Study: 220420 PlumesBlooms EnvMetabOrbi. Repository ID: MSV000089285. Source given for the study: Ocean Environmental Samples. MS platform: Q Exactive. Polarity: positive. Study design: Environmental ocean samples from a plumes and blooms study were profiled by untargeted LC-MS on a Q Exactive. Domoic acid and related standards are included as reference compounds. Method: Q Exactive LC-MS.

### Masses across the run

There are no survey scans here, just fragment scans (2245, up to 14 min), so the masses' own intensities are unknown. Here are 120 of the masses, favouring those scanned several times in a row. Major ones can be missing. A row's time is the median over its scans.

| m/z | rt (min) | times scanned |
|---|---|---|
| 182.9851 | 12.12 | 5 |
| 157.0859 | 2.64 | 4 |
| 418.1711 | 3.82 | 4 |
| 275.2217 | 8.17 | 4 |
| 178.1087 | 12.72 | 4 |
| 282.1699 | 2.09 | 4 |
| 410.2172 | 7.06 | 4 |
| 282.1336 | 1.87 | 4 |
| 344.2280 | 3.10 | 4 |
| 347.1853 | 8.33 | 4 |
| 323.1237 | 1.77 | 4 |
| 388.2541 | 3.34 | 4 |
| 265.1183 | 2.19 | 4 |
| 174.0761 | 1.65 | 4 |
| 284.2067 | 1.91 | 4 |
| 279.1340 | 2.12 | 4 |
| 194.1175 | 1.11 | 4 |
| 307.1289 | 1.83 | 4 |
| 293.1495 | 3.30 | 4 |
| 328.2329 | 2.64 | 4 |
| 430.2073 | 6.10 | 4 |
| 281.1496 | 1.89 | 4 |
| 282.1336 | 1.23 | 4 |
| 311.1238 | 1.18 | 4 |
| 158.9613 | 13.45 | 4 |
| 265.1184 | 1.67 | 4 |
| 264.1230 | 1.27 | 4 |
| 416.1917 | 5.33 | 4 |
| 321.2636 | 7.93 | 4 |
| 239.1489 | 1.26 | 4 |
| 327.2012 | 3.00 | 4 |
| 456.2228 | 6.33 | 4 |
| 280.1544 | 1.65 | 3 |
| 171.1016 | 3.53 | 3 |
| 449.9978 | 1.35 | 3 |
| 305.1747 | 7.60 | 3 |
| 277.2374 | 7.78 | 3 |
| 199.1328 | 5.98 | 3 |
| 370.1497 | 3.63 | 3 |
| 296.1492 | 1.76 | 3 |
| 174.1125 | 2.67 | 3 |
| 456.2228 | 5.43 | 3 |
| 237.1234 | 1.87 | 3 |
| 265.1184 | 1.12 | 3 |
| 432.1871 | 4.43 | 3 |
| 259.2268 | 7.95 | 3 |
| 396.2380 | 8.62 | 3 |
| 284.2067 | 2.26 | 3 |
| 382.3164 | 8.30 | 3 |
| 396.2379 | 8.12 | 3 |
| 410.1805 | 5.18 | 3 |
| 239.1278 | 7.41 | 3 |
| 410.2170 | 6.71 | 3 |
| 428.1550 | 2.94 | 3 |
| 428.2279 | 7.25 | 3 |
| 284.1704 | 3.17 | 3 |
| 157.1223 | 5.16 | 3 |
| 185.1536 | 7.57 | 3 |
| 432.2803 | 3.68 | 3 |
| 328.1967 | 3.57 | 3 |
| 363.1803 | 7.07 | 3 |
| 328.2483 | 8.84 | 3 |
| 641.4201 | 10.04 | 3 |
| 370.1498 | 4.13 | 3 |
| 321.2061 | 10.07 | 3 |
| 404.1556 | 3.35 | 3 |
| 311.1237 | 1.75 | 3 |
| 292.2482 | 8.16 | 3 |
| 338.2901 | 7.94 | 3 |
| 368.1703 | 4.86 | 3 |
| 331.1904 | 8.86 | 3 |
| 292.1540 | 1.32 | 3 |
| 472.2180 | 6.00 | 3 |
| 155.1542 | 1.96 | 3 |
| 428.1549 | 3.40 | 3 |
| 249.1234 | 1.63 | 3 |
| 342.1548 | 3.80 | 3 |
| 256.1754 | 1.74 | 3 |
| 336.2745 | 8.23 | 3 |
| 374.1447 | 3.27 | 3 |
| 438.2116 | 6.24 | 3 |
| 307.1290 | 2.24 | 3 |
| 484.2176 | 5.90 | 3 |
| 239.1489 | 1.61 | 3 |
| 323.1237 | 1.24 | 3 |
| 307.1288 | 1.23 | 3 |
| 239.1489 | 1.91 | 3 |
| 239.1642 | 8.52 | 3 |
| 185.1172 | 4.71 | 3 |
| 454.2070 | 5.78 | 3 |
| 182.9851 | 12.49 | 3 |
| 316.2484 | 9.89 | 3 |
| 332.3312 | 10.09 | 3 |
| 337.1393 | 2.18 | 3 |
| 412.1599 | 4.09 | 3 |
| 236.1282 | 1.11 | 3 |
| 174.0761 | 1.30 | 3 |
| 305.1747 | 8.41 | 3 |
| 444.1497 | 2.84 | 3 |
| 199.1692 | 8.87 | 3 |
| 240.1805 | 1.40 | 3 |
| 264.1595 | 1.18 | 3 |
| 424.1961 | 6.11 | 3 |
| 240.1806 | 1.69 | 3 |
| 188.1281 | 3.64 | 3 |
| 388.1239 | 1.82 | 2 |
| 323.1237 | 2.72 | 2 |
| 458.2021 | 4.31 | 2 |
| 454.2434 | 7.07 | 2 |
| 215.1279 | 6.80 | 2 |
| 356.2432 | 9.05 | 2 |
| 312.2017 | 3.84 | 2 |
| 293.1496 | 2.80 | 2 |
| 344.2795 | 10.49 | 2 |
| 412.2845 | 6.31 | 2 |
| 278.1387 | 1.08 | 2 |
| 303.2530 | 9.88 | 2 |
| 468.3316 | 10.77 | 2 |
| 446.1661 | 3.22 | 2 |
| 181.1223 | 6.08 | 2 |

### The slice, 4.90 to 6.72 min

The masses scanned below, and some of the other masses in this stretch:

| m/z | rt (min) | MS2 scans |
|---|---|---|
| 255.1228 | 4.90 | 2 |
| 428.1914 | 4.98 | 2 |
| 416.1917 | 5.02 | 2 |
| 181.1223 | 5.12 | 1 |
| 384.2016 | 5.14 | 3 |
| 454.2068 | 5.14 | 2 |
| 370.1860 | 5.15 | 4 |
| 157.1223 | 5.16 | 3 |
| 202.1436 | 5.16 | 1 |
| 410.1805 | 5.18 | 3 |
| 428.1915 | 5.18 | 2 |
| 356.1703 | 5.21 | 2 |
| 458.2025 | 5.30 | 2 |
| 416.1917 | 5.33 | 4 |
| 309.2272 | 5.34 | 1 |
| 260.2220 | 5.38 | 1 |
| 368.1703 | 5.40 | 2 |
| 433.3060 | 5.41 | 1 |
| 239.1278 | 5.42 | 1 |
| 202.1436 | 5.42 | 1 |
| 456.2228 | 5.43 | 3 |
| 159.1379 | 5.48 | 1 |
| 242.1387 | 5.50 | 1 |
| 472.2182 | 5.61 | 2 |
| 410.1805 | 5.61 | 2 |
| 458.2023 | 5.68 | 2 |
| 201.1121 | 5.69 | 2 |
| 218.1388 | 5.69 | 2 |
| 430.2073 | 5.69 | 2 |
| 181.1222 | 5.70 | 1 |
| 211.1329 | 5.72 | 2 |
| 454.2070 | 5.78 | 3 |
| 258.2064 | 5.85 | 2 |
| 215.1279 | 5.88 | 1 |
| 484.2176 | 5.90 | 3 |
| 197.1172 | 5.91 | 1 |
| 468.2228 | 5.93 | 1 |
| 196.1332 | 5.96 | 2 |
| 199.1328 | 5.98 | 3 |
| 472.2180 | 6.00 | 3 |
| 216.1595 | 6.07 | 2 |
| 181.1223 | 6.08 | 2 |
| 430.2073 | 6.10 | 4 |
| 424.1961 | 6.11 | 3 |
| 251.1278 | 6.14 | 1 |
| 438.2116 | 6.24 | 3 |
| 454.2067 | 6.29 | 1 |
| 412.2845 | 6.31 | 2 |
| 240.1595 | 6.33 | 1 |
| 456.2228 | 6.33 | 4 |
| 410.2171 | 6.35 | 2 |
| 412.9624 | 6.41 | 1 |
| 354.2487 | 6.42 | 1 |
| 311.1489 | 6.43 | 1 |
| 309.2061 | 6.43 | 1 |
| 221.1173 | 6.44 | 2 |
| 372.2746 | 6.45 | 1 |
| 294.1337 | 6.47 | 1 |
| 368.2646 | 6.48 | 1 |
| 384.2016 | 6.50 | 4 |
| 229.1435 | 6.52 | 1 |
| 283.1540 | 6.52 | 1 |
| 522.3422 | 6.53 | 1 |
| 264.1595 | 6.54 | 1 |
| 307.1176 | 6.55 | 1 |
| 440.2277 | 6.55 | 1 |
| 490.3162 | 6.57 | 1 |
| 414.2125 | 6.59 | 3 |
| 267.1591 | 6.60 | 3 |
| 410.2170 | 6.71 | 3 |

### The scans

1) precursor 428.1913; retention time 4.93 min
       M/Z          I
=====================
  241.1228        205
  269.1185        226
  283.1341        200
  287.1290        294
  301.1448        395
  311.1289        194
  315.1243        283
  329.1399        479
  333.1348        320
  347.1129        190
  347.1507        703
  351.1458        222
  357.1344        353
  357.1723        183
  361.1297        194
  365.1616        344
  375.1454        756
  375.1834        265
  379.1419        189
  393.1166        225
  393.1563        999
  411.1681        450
Likely formula C20H26O9 ([M+NH4]+, ion C20H30NO9+).

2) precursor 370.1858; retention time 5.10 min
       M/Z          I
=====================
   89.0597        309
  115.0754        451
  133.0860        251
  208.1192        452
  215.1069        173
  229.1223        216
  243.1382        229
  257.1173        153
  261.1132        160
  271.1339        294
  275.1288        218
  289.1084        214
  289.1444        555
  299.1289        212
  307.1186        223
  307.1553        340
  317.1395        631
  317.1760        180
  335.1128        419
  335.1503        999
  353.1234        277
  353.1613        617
Likely formula C18H24O7 ([M+NH4]+, ion C18H28NO7+).
Peak assignments:
89.0597 C4H9O2+
115.0754 C6H11O2+
229.1223 C15H17O2+
243.1382 C16H19O2+
257.1173 C16H17O3+
261.1132 C15H17O4+
271.1339 C17H19O3+
275.1288 C16H19O4+
289.1444 C17H21O4+
299.1289 C18H19O4+
307.1186 C16H19O6+
317.1395 C18H21O5+

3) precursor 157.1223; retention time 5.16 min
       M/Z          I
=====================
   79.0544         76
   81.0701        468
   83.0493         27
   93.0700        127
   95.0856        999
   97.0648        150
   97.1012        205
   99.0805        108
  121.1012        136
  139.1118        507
Likely formula C9H16O2 ([M+H]+, ion C9H17O2+). Class: Lactones.
Peak assignments:
79.0544 C6H7+
81.0701 C6H9+
93.0700 C7H9+
95.0856 C7H11+
97.0648 C6H9O+
97.1012 C7H13+
99.0805 C6H11O+
121.1012 C9H13+
139.1118 C9H15O+
Chance of each structure for C9H16O2 [M+H]+:
Delta-nonalactone, CCCCC1CCCC(=O)O1, p=31%
-Nonanolactone, CCCCCC1CCC(=O)O1, p=10%
3-Methyl-4-octanolide, CCCCC1OC(=O)CC1C, p=3%
none of these, p=56%

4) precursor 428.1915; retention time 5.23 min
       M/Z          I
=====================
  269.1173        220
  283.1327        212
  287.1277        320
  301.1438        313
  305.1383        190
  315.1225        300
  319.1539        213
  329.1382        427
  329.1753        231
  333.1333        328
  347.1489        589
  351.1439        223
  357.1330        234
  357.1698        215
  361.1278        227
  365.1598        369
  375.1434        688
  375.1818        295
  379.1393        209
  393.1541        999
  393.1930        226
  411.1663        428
Likely formula C20H26O9 ([M+NH4]+, ion C20H30NO9+).
Peak assignments:
269.1173 C17H17O3+
283.1327 C18H19O3+
287.1277 C17H19O4+
301.1438 C18H21O4+
305.1383 C17H21O5+
315.1225 C18H19O5+
319.1539 C18H23O5+
329.1382 C19H21O5+
333.1333 C18H21O6+
347.1489 C19H23O6+
351.1439 C18H23O7+
357.1330 C20H21O6+
361.1278 C19H21O7+
365.1598 C19H25O7+
375.1434 C20H23O7+
379.1393 C19H23O8+
393.1541 C20H25O8+
411.1663 C20H27O9+

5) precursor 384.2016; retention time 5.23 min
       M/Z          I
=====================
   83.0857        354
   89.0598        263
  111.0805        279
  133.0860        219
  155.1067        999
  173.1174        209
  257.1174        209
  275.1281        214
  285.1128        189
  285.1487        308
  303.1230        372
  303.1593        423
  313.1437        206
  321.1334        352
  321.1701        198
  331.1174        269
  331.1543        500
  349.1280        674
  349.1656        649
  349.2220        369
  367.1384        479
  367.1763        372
Likely formula C19H26O7 ([M+NH4]+, ion C19H30NO7+).
Peak assignments:
83.0857 C6H11+
89.0598 C4H9O2+
111.0805 C7H11O+
155.1067 C9H15O2+
173.1174 C9H17O3+
257.1174 C16H17O3+
275.1281 C16H19O4+
285.1128 C17H17O4+
285.1487 C18H21O3+
303.1230 C17H19O5+
303.1593 C18H23O4+
313.1437 C19H21O4+
321.1334 C17H21O6+
321.1701 C18H25O5+
331.1543 C19H23O5+
349.1656 C19H25O6+
367.1763 C19H27O7+

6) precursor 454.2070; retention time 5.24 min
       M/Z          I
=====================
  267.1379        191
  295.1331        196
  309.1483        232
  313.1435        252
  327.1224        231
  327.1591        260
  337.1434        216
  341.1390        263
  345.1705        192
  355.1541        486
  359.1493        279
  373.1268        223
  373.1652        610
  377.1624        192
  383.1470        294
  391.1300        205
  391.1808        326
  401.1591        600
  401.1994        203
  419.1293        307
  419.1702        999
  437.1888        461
Likely formula C22H28O9 ([M+NH4]+, ion C22H32NO9+).
Peak assignments:
295.1331 C19H19O3+
309.1483 C20H21O3+
313.1435 C19H21O4+
327.1224 C19H19O5+
327.1591 C20H23O4+
337.1434 C21H21O4+
341.1390 C20H21O5+
345.1705 C20H25O5+
355.1541 C21H23O5+
359.1493 C20H23O6+
373.1652 C21H25O6+
401.1591 C22H25O7+
419.1702 C22H27O8+

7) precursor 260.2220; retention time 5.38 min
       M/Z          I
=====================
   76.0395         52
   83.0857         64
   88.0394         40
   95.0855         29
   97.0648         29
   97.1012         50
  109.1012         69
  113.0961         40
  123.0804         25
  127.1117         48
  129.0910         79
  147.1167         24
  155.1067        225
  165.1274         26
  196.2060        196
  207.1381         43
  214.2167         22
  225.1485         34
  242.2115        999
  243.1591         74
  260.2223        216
Likely formula C14H29NO3 ([M+H]+, ion C14H30NO3+).
Peak assignments:
76.0395 C2H6NO2+
83.0857 C6H11+
88.0394 C3H6NO2+
97.1012 C7H13+
109.1012 C8H13+
113.0961 C7H13O+
127.1117 C8H15O+
129.0910 C7H13O2+
196.2060 C13H26N+
242.2115 C14H28NO2+
260.2223 C14H30NO3+ precursor
Chance of each structure for C14H29NO3 [M+H]+:
2-(2-hydroxydodecylamino)acetic acid, CCCCCCCCCCC(O)CNCC(=O)O, p=37%
none of these, p=63%

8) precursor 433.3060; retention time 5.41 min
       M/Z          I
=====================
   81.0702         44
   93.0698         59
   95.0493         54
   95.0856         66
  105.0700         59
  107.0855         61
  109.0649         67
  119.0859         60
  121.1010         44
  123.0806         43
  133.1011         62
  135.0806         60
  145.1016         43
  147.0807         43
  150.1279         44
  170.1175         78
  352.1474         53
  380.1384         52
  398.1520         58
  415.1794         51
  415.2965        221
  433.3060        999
Ion formula probably C25H41N2O4+.
Peak assignments:
81.0702 C6H9+
93.0698 C7H9+
95.0493 C6H7O+
95.0856 C7H11+
105.0700 C8H9+
107.0855 C8H11+
109.0649 C7H9O+
119.0859 C9H11+
121.1010 C9H13+
123.0806 C8H11O+
135.0806 C9H11O+
145.1016 C11H13+
147.0807 C10H11O+
150.1279 C10H16N+
170.1175 C9H16NO2+
415.2965 C25H39N2O3+
433.3060 C25H41N2O4+ precursor

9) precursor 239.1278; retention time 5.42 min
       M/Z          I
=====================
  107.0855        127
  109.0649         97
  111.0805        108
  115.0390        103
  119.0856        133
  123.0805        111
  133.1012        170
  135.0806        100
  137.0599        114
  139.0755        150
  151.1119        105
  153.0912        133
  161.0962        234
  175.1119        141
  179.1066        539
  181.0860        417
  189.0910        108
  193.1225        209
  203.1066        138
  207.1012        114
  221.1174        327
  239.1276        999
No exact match. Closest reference: artemisinin, CC1CCC2C(C)C(=O)OC3OC4(C)CCC1C32OO4 ([M+H-H2O]+ 265.1434), shifted by -26.0157 (-C2H2). Ion formula C13H19O4+. Treat the relationship as a lead only.
Peak assignments:
107.0855 C8H11+
109.0649 C7H9O+
119.0856 C9H11+
123.0805 C8H11O+
135.0806 C9H11O+
139.0755 C8H11O2+
151.1119 C10H15O+
153.0912 C9H13O2+
161.0962 C11H13O+
175.1119 C12H15O+
179.1066 C11H15O2+
181.0860 C10H13O3+
189.0910 C12H13O2+
193.1225 C12H17O2+
203.1066 C13H15O2+
207.1012 C12H15O3+
221.1174 C13H17O3+
239.1276 C13H19O4+ precursor

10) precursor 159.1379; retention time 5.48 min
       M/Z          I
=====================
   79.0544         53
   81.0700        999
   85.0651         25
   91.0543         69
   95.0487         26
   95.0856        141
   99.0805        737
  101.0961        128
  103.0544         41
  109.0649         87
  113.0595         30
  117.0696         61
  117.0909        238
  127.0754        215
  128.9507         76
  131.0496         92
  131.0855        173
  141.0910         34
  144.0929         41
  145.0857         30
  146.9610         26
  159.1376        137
Likely formula C9H18O2 ([M+H]+, ion C9H19O2+).
Peak assignments:
79.0544 C6H7+
81.0700 C6H9+
95.0856 C7H11+
99.0805 C6H11O+
101.0961 C6H13O+
117.0909 C6H13O2+
159.1376 C9H19O2+ precursor

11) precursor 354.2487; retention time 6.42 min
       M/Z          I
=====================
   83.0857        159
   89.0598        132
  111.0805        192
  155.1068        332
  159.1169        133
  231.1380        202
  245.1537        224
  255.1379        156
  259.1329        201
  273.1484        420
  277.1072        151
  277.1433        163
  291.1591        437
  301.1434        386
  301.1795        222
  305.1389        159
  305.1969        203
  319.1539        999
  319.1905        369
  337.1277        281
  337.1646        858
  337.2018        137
Ion formula probably C16H36NO7+. The call may need more than this one scan. Some main peaks are unassigned, so the spectrum may be mixed.

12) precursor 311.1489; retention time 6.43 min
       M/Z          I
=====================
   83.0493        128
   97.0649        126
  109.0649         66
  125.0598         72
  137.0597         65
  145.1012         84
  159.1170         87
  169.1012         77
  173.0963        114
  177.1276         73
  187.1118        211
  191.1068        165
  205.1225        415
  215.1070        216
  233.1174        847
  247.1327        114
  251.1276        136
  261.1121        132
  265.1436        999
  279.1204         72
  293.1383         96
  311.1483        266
Likely formula C16H22O6 ([M+H]+, ion C16H23O6+).
Peak assignments:
83.0493 C5H7O+
97.0649 C6H9O+
109.0649 C7H9O+
125.0598 C7H9O2+
137.0597 C8H9O2+
145.1012 C11H13+
159.1170 C12H15+
169.1012 C13H13+
173.0963 C12H13O+
177.1276 C12H17O+
187.1118 C13H15O+
191.1068 C12H15O2+
205.1225 C13H17O2+
215.1070 C14H15O2+
233.1174 C14H17O3+
247.1327 C15H19O3+
251.1276 C14H19O4+
261.1121 C15H17O4+
265.1436 C15H21O4+
293.1383 C16H21O5+
311.1483 C16H23O6+ precursor

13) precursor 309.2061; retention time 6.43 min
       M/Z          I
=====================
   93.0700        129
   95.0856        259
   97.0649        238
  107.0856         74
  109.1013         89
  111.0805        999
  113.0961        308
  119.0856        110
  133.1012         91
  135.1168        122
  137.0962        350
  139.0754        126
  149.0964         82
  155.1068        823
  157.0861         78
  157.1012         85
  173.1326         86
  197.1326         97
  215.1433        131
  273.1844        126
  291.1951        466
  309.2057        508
Ion formula C18H29O4+; adduct and structure open.
Peak assignments:
93.0700 C7H9+
95.0856 C7H11+
97.0649 C6H9O+
107.0856 C8H11+
109.1013 C8H13+
111.0805 C7H11O+
113.0961 C7H13O+
119.0856 C9H11+
135.1168 C10H15+
137.0962 C9H13O+
139.0754 C8H11O2+
149.0964 C10H13O+
155.1068 C9H15O2+
157.0861 C8H13O3+
157.1012 C12H13+
173.1326 C13H17+
197.1326 C15H17+
215.1433 C15H19O+
273.1844 C18H25O2+
291.1951 C18H27O3+
309.2057 C18H29O4+ precursor

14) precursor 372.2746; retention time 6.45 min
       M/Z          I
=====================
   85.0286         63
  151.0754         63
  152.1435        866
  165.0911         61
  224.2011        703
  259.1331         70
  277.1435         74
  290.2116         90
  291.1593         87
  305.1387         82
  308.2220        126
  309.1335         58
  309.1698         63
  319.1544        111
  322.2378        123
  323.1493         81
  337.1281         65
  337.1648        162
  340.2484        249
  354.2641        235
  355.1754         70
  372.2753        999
Likely formula C20H37NO5 ([M+H]+, ion C20H38NO5+).
Peak assignments:
85.0286 C4H5O2+
151.0754 C9H11O2+
152.1435 C10H18N+
165.0911 C10H13O2+
224.2011 C14H26NO+
290.2116 C18H28NO2+
308.2220 C18H30NO3+
322.2378 C19H32NO3+
340.2484 C19H34NO4+
354.2641 C20H36NO4+
372.2753 C20H38NO5+ precursor

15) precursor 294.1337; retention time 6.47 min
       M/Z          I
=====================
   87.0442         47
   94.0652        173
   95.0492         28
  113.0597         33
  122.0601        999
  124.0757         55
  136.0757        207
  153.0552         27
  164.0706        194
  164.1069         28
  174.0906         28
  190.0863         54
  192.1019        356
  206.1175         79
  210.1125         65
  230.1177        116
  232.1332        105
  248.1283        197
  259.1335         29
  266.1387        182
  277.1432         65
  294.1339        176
Ion formula C15H20NO5+; adduct and structure open.
Peak assignments:
87.0442 C4H7O2+
94.0652 C6H8N+
122.0601 C7H8NO+
124.0757 C7H10NO+
136.0757 C8H10NO+
164.0706 C9H10NO2+
190.0863 C11H12NO2+
192.1019 C11H14NO2+
206.1175 C12H16NO2+
210.1125 C11H16NO3+
230.1177 C14H16NO2+
232.1332 C14H18NO2+
248.1283 C14H18NO3+
266.1387 C14H20NO4+
294.1339 C15H20NO5+ precursor

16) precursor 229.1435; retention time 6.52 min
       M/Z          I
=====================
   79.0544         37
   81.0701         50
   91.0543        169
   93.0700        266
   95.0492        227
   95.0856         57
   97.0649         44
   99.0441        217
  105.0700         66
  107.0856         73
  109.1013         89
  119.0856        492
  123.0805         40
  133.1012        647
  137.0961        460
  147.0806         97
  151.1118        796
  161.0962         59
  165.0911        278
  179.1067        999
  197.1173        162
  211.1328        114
Likely formula C12H20O4 ([M+H]+, ion C12H21O4+).
Peak assignments:
81.0701 C6H9+
91.0543 C7H7+
93.0700 C7H9+
95.0492 C6H7O+
95.0856 C7H11+
97.0649 C6H9O+
99.0441 C5H7O2+
105.0700 C8H9+
107.0856 C8H11+
109.1013 C8H13+
119.0856 C9H11+
123.0805 C8H11O+
137.0961 C9H13O+
147.0806 C10H11O+
151.1118 C10H15O+
161.0962 C11H13O+
165.0911 C10H13O2+
179.1067 C11H15O2+
197.1173 C11H17O3+
211.1328 C12H19O3+

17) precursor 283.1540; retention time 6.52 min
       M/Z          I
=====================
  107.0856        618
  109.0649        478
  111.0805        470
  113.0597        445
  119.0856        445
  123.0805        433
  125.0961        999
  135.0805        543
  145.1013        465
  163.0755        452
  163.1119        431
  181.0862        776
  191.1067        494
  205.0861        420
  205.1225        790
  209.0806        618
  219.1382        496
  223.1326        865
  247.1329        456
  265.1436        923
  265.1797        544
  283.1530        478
Likely formula C15H22O5 ([M+H]+, ion C15H23O5+).
Peak assignments:
107.0856 C8H11+
109.0649 C7H9O+
111.0805 C7H11O+
113.0597 C6H9O2+
119.0856 C9H11+
123.0805 C8H11O+
125.0961 C8H13O+
135.0805 C9H11O+
145.1013 C11H13+
163.0755 C10H11O2+
163.1119 C11H15O+
181.0862 C10H13O3+
191.1067 C12H15O2+
205.0861 C12H13O3+
205.1225 C13H17O2+
209.0806 C11H13O4+
219.1382 C14H19O2+
223.1326 C13H19O3+
247.1329 C15H19O3+
265.1436 C15H21O4+
283.1530 C15H23O5+ precursor

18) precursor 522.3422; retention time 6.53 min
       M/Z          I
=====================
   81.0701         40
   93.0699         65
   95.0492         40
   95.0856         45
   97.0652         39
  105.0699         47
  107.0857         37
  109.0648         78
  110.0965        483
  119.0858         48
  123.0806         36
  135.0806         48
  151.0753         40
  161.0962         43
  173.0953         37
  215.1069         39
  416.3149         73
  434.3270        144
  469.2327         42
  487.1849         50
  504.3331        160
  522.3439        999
Ion formula C29H48NO7+; adduct and structure open.
Peak assignments:
81.0701 C6H9+
93.0699 C7H9+
95.0492 C6H7O+
95.0856 C7H11+
97.0652 C6H9O+
105.0699 C8H9+
107.0857 C8H11+
109.0648 C7H9O+
110.0965 C7H12N+
119.0858 C9H11+
123.0806 C8H11O+
135.0806 C9H11O+
151.0753 C9H11O2+
161.0962 C11H13O+
173.0953 C12H13O+
215.1069 C14H15O2+
434.3270 C26H44NO4+
504.3331 C29H46NO6+
522.3439 C29H48NO7+ precursor

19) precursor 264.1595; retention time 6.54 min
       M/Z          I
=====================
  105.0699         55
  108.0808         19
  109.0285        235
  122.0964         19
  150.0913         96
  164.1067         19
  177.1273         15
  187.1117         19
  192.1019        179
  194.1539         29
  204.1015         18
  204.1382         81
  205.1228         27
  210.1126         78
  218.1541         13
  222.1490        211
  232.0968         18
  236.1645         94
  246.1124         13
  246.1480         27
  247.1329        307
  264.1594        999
Ion formula C15H22NO3+; adduct and structure open.
Peak assignments:
105.0699 C8H9+
108.0808 C7H10N+
109.0285 C6H5O2+
122.0964 C8H12N+
150.0913 C9H12NO+
164.1067 C10H14NO+
177.1273 C12H17O+
187.1117 C13H15O+
192.1019 C11H14NO2+
194.1539 C12H20NO+
204.1015 C12H14NO2+
204.1382 C13H18NO+
205.1228 C13H17O2+
210.1126 C11H16NO3+
218.1541 C14H20NO+
222.1490 C13H20NO2+
236.1645 C14H22NO2+
246.1480 C15H20NO2+
247.1329 C15H19O3+
264.1594 C15H22NO3+ precursor

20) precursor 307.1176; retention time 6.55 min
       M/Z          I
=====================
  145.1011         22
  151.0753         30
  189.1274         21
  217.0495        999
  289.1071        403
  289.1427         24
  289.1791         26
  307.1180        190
Likely formula C16H18O6 ([M+H]+, ion C16H19O6+).
Peak assignments:
217.0495 C12H9O4+
289.1071 C16H17O5+
307.1180 C16H19O6+ precursor

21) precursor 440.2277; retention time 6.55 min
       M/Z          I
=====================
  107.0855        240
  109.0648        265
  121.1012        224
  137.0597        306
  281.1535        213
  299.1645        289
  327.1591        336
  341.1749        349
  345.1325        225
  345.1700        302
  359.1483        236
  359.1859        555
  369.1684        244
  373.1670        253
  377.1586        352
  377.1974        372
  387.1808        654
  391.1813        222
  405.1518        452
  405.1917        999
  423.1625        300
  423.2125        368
Likely formula C22H30O8 ([M+NH4]+, ion C22H34NO8+).
Peak assignments:
107.0855 C8H11+
109.0648 C7H9O+
121.1012 C9H13+
137.0597 C8H9O2+
281.1535 C19H21O2+
299.1645 C19H23O3+
327.1591 C20H23O4+
341.1749 C21H25O4+
345.1325 C19H21O6+
345.1700 C20H25O5+
359.1483 C20H23O6+
359.1859 C21H27O5+
377.1586 C20H25O7+
387.1808 C22H27O6+
405.1917 C22H29O7+

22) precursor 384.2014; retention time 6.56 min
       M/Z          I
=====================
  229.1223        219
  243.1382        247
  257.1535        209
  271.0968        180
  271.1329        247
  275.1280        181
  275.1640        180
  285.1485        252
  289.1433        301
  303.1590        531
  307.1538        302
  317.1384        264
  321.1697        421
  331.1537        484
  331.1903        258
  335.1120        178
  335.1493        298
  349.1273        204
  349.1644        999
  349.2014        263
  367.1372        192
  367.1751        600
Likely formula C19H26O7 ([M+NH4]+, ion C19H30NO7+).
Peak assignments:
243.1382 C16H19O2+
257.1535 C17H21O2+
271.0968 C16H15O4+
271.1329 C17H19O3+
275.1280 C16H19O4+
275.1640 C17H23O3+
285.1485 C18H21O3+
289.1433 C17H21O4+
303.1590 C18H23O4+
307.1538 C17H23O5+
317.1384 C18H21O5+
321.1697 C18H25O5+
331.1537 C19H23O5+
335.1493 C18H23O6+
349.1644 C19H25O6+
367.1751 C19H27O7+

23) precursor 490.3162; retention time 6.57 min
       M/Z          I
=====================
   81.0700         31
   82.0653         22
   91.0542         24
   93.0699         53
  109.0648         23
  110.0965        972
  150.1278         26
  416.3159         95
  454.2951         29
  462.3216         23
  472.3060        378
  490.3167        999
Ion formula C28H44NO6+; adduct and structure open.
Peak assignments:
93.0699 C7H9+
110.0965 C7H12N+
416.3159 C26H42NO3+
472.3060 C28H42NO5+
490.3167 C28H44NO6+ precursor

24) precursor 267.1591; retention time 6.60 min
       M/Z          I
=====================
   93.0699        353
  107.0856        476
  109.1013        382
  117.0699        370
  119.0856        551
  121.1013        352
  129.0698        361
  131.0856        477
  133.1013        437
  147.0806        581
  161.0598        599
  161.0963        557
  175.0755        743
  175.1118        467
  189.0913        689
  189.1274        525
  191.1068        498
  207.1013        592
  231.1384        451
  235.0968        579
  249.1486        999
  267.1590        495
Ion formula C15H23O4+; adduct and structure open.
Peak assignments:
93.0699 C7H9+
107.0856 C8H11+
109.1013 C8H13+
117.0699 C9H9+
119.0856 C9H11+
121.1013 C9H13+
129.0698 C10H9+
131.0856 C10H11+
147.0806 C10H11O+
161.0963 C11H13O+
175.1118 C12H15O+
189.0913 C12H13O2+
189.1274 C13H17O+
191.1068 C12H15O2+
207.1013 C12H15O3+
231.1384 C15H19O2+
249.1486 C15H21O3+
267.1590 C15H23O4+ precursor

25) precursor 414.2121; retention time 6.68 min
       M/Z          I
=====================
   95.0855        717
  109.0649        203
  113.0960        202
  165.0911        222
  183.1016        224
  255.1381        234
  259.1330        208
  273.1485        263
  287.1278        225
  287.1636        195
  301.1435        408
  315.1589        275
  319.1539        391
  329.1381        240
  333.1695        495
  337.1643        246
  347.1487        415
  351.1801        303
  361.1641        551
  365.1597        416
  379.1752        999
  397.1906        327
Likely formula C20H28O8 ([M+NH4]+, ion C20H32NO8+).
Peak assignments:
95.0855 C7H11+
109.0649 C7H9O+
113.0960 C7H13O+
165.0911 C10H13O2+
183.1016 C10H15O3+
255.1381 C17H19O2+
273.1485 C17H21O3+
287.1278 C17H19O4+
287.1636 C18H23O3+
301.1435 C18H21O4+
315.1589 C19H23O4+
319.1539 C18H23O5+
329.1381 C19H21O5+
333.1695 C19H25O5+
337.1643 C18H25O6+
347.1487 C19H23O6+
351.1801 C19H27O6+
361.1641 C20H25O6+
365.1597 C19H25O7+
379.1752 C20H27O7+

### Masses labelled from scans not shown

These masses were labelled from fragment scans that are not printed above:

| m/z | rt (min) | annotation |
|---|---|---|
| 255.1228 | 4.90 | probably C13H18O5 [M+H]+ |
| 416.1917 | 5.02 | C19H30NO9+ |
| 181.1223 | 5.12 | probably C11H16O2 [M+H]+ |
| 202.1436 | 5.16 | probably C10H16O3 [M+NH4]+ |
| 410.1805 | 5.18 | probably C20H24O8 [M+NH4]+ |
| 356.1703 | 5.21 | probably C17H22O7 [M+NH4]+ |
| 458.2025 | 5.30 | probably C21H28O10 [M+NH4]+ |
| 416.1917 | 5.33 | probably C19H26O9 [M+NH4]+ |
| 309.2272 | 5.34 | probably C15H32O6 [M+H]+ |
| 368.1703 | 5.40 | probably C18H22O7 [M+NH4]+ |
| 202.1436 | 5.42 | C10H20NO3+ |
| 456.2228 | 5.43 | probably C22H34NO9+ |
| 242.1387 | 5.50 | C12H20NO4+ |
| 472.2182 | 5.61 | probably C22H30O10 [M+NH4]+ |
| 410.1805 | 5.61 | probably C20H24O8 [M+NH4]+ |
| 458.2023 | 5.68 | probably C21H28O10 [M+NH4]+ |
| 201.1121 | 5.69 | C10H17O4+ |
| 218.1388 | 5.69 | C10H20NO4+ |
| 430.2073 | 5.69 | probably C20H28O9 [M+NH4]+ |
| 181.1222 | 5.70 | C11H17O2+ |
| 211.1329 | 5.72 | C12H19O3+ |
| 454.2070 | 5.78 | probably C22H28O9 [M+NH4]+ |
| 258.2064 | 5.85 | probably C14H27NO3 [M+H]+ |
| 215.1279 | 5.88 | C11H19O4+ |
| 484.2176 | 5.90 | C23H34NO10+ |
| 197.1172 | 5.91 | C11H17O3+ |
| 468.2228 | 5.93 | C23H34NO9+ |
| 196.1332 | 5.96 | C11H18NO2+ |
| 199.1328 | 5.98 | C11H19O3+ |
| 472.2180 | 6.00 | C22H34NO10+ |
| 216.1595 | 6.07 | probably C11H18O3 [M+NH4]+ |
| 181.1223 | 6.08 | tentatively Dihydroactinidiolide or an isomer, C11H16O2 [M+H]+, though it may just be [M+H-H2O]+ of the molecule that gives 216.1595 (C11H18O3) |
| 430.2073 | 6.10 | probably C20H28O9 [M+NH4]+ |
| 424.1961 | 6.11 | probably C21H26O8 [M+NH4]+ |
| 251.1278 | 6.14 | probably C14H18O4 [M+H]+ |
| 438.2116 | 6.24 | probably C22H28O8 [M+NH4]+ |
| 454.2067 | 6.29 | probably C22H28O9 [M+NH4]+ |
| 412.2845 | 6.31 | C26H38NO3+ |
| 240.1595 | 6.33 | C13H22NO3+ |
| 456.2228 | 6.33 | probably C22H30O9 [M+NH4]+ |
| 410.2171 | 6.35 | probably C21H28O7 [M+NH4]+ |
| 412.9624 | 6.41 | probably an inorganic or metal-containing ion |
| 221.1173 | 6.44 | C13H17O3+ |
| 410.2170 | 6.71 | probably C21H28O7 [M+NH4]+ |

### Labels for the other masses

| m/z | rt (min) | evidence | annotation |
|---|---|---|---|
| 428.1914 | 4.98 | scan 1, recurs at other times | probably C20H26O9 [M+NH4]+ (perhaps background, or a peak's tail) |
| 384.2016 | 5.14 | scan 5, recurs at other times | probably C19H26O7 [M+NH4]+ (perhaps background, or a peak's tail) |
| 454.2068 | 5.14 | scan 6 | probably C22H28O9 [M+NH4]+ |
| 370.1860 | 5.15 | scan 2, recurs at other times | probably C18H24O7 [M+NH4]+ (perhaps background, or a peak's tail) |
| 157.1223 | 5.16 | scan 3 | probably C9H16O2 [M+H]+ |
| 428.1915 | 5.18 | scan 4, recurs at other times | probably C20H26O9 [M+NH4]+ (perhaps background, or a peak's tail) |
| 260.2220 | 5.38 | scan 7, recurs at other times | probably C14H29NO3 [M+H]+ (perhaps background, or a peak's tail) |
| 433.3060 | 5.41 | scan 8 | tentatively C25H41N2O4+ |
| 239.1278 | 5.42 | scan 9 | C13H19O4+ |
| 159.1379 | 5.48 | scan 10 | probably C9H18O2 [M+H]+ |
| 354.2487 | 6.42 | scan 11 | tentatively C16H36NO7+ (the spectrum may be mixed) |
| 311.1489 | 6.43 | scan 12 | probably C16H22O6 [M+H]+ |
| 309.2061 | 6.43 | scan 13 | C18H29O4+ |
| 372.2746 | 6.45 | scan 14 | probably C20H37NO5 [M+H]+ |
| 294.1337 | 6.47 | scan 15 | C15H20NO5+ |
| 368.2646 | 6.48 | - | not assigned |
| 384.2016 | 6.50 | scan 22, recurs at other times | probably C19H26O7 [M+NH4]+ (perhaps background, or a peak's tail) |
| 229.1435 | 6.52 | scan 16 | probably C12H20O4 [M+H]+ |
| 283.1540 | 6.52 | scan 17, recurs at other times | probably C15H22O5 [M+H]+ (perhaps background, or a peak's tail) |
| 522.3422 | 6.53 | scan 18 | C29H48NO7+ |
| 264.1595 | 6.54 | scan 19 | C15H22NO3+ |
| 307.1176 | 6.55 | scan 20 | probably C16H18O6 [M+H]+ |
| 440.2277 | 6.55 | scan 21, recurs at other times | probably C22H30O8 [M+NH4]+ (perhaps background, or a peak's tail) |
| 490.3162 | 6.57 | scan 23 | C28H44NO6+ |
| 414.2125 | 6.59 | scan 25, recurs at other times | probably C20H28O8 [M+NH4]+ (perhaps background, or a peak's tail) |
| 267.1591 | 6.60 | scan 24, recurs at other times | C15H23O4+ (perhaps background, or a peak's tail) |